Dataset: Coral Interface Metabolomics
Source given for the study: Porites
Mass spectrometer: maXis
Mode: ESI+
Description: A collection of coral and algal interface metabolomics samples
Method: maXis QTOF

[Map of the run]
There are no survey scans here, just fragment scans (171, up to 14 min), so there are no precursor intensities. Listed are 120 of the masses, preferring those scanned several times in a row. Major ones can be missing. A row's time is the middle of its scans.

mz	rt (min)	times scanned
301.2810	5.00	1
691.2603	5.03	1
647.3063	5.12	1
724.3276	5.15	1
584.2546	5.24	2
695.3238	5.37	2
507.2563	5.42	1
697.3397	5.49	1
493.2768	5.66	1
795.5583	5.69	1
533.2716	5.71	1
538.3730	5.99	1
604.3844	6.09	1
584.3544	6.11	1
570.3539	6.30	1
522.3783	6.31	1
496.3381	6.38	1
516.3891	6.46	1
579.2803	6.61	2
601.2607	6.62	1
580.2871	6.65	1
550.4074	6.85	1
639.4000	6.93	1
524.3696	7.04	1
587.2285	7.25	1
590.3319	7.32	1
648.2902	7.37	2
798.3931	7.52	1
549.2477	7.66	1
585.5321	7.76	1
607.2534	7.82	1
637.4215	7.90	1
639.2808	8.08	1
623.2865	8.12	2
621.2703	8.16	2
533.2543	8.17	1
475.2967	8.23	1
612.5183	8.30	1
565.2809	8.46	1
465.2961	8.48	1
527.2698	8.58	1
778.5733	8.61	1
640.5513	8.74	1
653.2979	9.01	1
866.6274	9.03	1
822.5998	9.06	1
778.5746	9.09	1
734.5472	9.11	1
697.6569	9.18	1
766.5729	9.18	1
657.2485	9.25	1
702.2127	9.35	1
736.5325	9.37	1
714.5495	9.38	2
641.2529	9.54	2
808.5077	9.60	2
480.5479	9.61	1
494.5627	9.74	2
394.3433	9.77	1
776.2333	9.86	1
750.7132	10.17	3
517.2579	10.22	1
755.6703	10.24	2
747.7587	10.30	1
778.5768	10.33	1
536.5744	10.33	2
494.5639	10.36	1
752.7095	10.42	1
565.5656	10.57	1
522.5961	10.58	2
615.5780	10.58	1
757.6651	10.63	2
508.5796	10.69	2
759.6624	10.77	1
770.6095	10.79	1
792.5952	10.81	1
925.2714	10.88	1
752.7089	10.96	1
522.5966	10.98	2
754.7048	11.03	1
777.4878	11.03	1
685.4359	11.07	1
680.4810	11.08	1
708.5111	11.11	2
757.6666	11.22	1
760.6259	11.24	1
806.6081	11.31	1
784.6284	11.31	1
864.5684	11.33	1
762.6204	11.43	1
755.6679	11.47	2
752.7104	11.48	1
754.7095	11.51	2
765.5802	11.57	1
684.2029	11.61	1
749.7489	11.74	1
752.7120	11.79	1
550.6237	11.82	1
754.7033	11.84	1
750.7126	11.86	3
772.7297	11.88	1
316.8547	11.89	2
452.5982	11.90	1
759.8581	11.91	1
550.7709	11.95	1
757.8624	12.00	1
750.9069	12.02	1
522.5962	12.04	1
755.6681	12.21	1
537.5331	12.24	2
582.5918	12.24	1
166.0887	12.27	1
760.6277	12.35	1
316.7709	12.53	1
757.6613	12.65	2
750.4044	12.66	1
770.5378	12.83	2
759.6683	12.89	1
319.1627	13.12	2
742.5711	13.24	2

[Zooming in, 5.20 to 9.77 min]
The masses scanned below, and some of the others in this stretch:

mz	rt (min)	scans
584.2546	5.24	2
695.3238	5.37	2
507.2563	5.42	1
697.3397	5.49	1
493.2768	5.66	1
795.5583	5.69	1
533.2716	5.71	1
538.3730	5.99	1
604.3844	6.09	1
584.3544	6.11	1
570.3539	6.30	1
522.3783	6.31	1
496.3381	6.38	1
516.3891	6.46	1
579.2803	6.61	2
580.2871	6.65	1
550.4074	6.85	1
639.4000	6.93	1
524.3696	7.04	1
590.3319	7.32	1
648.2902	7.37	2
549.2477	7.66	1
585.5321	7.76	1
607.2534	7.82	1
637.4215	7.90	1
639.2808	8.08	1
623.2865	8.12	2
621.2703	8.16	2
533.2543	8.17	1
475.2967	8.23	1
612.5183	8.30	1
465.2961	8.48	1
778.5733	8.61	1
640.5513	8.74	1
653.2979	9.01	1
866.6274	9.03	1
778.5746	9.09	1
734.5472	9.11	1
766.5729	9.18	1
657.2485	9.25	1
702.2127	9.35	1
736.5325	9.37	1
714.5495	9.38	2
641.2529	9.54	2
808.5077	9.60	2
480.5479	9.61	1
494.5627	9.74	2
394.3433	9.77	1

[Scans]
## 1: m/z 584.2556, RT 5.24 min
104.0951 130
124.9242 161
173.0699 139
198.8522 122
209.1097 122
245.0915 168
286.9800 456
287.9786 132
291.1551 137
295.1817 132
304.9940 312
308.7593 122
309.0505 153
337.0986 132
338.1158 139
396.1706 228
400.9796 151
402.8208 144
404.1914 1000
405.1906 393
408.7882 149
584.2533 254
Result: Losses from the precursor: C6H12O6 to 404.1914.

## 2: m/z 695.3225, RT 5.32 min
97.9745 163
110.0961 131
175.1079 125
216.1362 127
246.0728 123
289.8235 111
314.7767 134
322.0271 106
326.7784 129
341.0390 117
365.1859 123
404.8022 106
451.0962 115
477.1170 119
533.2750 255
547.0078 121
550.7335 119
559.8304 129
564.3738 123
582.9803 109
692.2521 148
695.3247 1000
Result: Ion formula probably C33H52NaO14+. A better scan would help confirm this.

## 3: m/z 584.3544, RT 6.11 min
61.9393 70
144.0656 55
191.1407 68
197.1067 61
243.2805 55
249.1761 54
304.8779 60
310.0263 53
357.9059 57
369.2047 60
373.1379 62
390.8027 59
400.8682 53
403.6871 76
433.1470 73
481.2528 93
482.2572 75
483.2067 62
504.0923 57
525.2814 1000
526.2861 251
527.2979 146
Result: Ion formula probably C32H51NNaO7+. Estimated probability 0.58.
Assigned peaks: 527.2979 = C29H44NaO7+ loss of C3H7N; 525.2814 = C29H42NaO7+ loss of C3H9N; 191.1407 = C11H20NaO+; 144.0656 = C6H10NO3+

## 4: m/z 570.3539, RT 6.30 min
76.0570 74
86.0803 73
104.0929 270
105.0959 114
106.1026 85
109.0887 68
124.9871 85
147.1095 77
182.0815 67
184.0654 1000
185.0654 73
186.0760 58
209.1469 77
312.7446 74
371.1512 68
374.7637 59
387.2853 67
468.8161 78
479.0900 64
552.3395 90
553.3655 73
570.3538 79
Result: Ion formula probably C30H53NO7P+. Estimated probability 0.82.
Assigned peaks: 570.3538 = C30H53NO7P+ (precursor); 186.0760 = C8H12NO4+; 182.0815 = C9H12NO3+

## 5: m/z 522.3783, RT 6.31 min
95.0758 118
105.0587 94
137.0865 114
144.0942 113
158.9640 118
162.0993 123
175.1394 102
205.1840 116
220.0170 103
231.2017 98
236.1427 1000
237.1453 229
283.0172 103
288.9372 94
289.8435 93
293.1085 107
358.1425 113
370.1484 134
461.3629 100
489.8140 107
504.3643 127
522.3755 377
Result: Ion formula probably C30H52NO6+.

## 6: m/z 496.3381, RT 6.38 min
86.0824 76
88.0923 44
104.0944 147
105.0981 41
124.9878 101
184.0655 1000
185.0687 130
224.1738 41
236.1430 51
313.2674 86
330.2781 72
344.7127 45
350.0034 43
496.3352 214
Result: Ion formula probably C24H51NO7P+. Estimated probability 0.69.
Assigned peaks: 496.3352 = C24H51NO7P+ (precursor); 330.2781 = C22H36NO+; 236.1430 = C17H18N+

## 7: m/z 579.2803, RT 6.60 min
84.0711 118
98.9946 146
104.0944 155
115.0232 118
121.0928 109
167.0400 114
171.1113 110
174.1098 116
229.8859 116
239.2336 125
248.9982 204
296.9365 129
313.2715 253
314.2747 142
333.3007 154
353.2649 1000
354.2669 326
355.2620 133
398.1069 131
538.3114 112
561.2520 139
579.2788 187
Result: Unassigned.

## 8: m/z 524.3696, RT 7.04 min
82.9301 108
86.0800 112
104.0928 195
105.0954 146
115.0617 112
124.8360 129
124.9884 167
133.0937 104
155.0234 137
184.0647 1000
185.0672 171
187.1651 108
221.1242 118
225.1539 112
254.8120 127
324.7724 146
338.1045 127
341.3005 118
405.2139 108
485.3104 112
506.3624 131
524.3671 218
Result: Ion formula probably C26H55NO7P+. This ion alone may not settle the call.

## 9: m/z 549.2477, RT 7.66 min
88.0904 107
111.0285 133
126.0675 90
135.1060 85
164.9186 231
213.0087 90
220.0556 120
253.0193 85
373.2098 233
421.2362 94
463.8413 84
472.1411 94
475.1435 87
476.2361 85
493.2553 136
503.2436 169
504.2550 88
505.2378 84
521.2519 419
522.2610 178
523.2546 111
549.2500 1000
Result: Losses from the precursor: CO to 521.2519, CH2O2 to 503.2436.

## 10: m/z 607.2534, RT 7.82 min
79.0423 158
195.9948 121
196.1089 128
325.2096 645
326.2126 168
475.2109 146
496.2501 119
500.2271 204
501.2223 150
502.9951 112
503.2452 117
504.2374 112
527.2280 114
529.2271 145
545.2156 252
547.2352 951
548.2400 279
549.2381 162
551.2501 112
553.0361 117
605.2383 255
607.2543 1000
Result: Ion formula probably C35H35N4O6+. This ion alone may not settle the call.

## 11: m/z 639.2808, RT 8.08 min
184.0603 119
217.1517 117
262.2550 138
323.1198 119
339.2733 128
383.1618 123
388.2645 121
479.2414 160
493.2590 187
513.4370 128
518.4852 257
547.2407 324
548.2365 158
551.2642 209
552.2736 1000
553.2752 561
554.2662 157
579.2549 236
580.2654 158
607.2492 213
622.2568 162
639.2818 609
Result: Tentative formulas, best first: C33H43N4O7S+, score 0.09. Losses from the precursor: NH3 to 622.2568.

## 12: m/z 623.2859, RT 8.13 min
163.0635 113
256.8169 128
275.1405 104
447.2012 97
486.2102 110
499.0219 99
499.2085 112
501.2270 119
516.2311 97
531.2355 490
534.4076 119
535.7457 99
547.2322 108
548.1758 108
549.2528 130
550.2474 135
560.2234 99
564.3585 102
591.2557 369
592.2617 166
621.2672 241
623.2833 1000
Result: Ion formula probably C36H39N4O6+. A better scan would help confirm this.

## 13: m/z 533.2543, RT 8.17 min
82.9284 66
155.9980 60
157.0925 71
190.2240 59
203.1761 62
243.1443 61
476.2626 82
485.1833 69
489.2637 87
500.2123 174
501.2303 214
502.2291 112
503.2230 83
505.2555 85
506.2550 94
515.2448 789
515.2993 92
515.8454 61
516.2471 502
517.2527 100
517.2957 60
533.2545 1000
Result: C33H33N4O3+; most likely C33H32N4O3 as [M+H]+. No structure assigned.

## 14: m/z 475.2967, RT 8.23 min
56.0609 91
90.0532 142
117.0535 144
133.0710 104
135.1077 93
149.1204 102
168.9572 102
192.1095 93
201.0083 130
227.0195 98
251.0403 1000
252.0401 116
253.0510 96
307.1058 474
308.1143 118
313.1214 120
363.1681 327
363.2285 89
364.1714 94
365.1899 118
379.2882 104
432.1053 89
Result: Ion formula probably C28H44O4P+. A better scan would help confirm this. Much of the strong signal is not assigned to this ion.

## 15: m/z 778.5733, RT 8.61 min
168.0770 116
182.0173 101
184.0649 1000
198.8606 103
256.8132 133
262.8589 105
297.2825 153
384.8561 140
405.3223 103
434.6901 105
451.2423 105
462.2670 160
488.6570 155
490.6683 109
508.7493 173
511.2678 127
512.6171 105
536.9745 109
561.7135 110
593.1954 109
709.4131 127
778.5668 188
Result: A weak lead: PE 40:4, C45H82NO8P, [M+H-H2O]+. Much of the strong signal is not assigned to this ion.

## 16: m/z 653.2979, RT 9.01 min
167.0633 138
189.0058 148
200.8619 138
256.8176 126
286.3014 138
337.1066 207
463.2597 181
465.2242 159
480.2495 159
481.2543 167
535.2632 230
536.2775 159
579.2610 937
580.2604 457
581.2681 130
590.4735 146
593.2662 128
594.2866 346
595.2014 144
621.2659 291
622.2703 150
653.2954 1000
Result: Ion formula probably C37H41N4O7+. A better scan would help confirm this.

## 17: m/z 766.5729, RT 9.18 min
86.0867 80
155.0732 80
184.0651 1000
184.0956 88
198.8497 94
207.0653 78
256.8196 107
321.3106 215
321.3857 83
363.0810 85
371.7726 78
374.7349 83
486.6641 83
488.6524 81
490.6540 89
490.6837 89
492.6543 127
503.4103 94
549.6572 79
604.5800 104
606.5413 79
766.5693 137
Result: Ion formula probably C44H81NO7P+. Estimated probability 0.58. Likely class: Glycerophospholipids.
Assigned peaks: 766.5693 = C44H81NO7P+ (precursor); 503.4103 = C32H55O4+; 207.0653 = C11H11O4+

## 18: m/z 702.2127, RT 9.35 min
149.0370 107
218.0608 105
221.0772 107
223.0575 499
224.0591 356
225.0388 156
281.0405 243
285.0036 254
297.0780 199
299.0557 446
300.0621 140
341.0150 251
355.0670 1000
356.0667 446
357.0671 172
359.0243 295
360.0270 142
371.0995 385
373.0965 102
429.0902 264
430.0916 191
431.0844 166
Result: Reads as siloxane background ion. A better scan would help confirm this. Estimated probability 0.93.

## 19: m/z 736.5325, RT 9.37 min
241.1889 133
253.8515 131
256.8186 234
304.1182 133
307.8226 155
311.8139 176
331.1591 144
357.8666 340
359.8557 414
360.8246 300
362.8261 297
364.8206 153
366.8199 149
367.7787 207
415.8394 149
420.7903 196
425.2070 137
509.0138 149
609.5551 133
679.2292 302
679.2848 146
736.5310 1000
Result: Composition C40H75NNaO9+; not identified further. This ion alone may not settle the call. Much of the strong signal is not assigned to this ion.

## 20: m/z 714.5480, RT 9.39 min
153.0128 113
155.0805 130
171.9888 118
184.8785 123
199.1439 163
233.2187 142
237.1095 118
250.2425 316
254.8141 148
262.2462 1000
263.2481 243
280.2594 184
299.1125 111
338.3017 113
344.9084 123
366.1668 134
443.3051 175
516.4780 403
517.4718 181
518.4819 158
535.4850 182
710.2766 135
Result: Ion formula probably C40H76NO9+. A better scan would help confirm this. Much of the strong signal is not assigned to this ion.

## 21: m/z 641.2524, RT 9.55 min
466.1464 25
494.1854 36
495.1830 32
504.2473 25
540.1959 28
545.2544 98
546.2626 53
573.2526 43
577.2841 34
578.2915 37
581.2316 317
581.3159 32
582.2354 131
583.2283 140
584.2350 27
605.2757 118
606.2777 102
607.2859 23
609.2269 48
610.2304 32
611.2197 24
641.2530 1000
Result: Losses from the precursor: CH4O to 609.2269, HCl to 605.2757, C2H4O2 to 581.2316.

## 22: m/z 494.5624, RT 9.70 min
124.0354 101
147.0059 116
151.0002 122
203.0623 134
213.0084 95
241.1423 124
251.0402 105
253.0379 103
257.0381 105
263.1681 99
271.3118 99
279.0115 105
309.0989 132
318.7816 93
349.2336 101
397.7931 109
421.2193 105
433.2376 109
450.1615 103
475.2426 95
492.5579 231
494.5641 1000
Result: Ion formula probably C34H72N+. A better scan would help confirm this. Much of the strong signal is not assigned to this ion.

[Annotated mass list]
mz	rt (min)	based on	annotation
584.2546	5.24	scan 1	unknown
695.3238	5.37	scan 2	tentatively C33H52NaO14+
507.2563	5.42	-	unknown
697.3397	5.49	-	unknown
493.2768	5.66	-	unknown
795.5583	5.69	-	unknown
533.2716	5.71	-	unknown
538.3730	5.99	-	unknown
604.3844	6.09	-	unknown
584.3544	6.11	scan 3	tentatively C32H51NNaO7+
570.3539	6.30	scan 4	tentatively C30H53NO7P+
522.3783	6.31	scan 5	tentatively C30H52NO6+
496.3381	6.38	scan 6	tentatively C24H51NO7P+
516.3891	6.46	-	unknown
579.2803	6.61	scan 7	unknown
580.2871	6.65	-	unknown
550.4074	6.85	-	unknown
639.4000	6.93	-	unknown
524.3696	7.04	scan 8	tentatively C26H55NO7P+
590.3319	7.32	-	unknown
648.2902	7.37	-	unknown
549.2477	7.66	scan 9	unknown
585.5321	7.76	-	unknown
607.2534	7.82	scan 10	tentatively C35H35N4O6+
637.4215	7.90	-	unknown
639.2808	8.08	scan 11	unknown
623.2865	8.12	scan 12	tentatively C36H39N4O6+
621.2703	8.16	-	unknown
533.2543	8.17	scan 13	probably C33H32N4O3 [M+H]+
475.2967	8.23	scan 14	tentatively C28H44O4P+ (the spectrum may be mixed)
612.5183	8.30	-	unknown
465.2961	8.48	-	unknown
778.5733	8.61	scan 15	tentatively PE 40:4, C45H82NO8P [M+H-H2O]+ (the spectrum may be mixed)
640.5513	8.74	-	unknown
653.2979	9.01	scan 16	tentatively C37H41N4O7+
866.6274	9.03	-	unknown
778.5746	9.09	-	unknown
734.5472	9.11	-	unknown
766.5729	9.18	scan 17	tentatively C44H81NO7P+
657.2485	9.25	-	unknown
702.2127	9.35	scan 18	probably a siloxane background ion
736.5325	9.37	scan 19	probably C40H75NNaO9+ (the spectrum may be mixed)
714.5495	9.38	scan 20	tentatively C40H76NO9+ (the spectrum may be mixed)
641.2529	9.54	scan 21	unknown
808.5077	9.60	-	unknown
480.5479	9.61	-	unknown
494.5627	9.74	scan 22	tentatively C34H72N+ (the spectrum may be mixed)
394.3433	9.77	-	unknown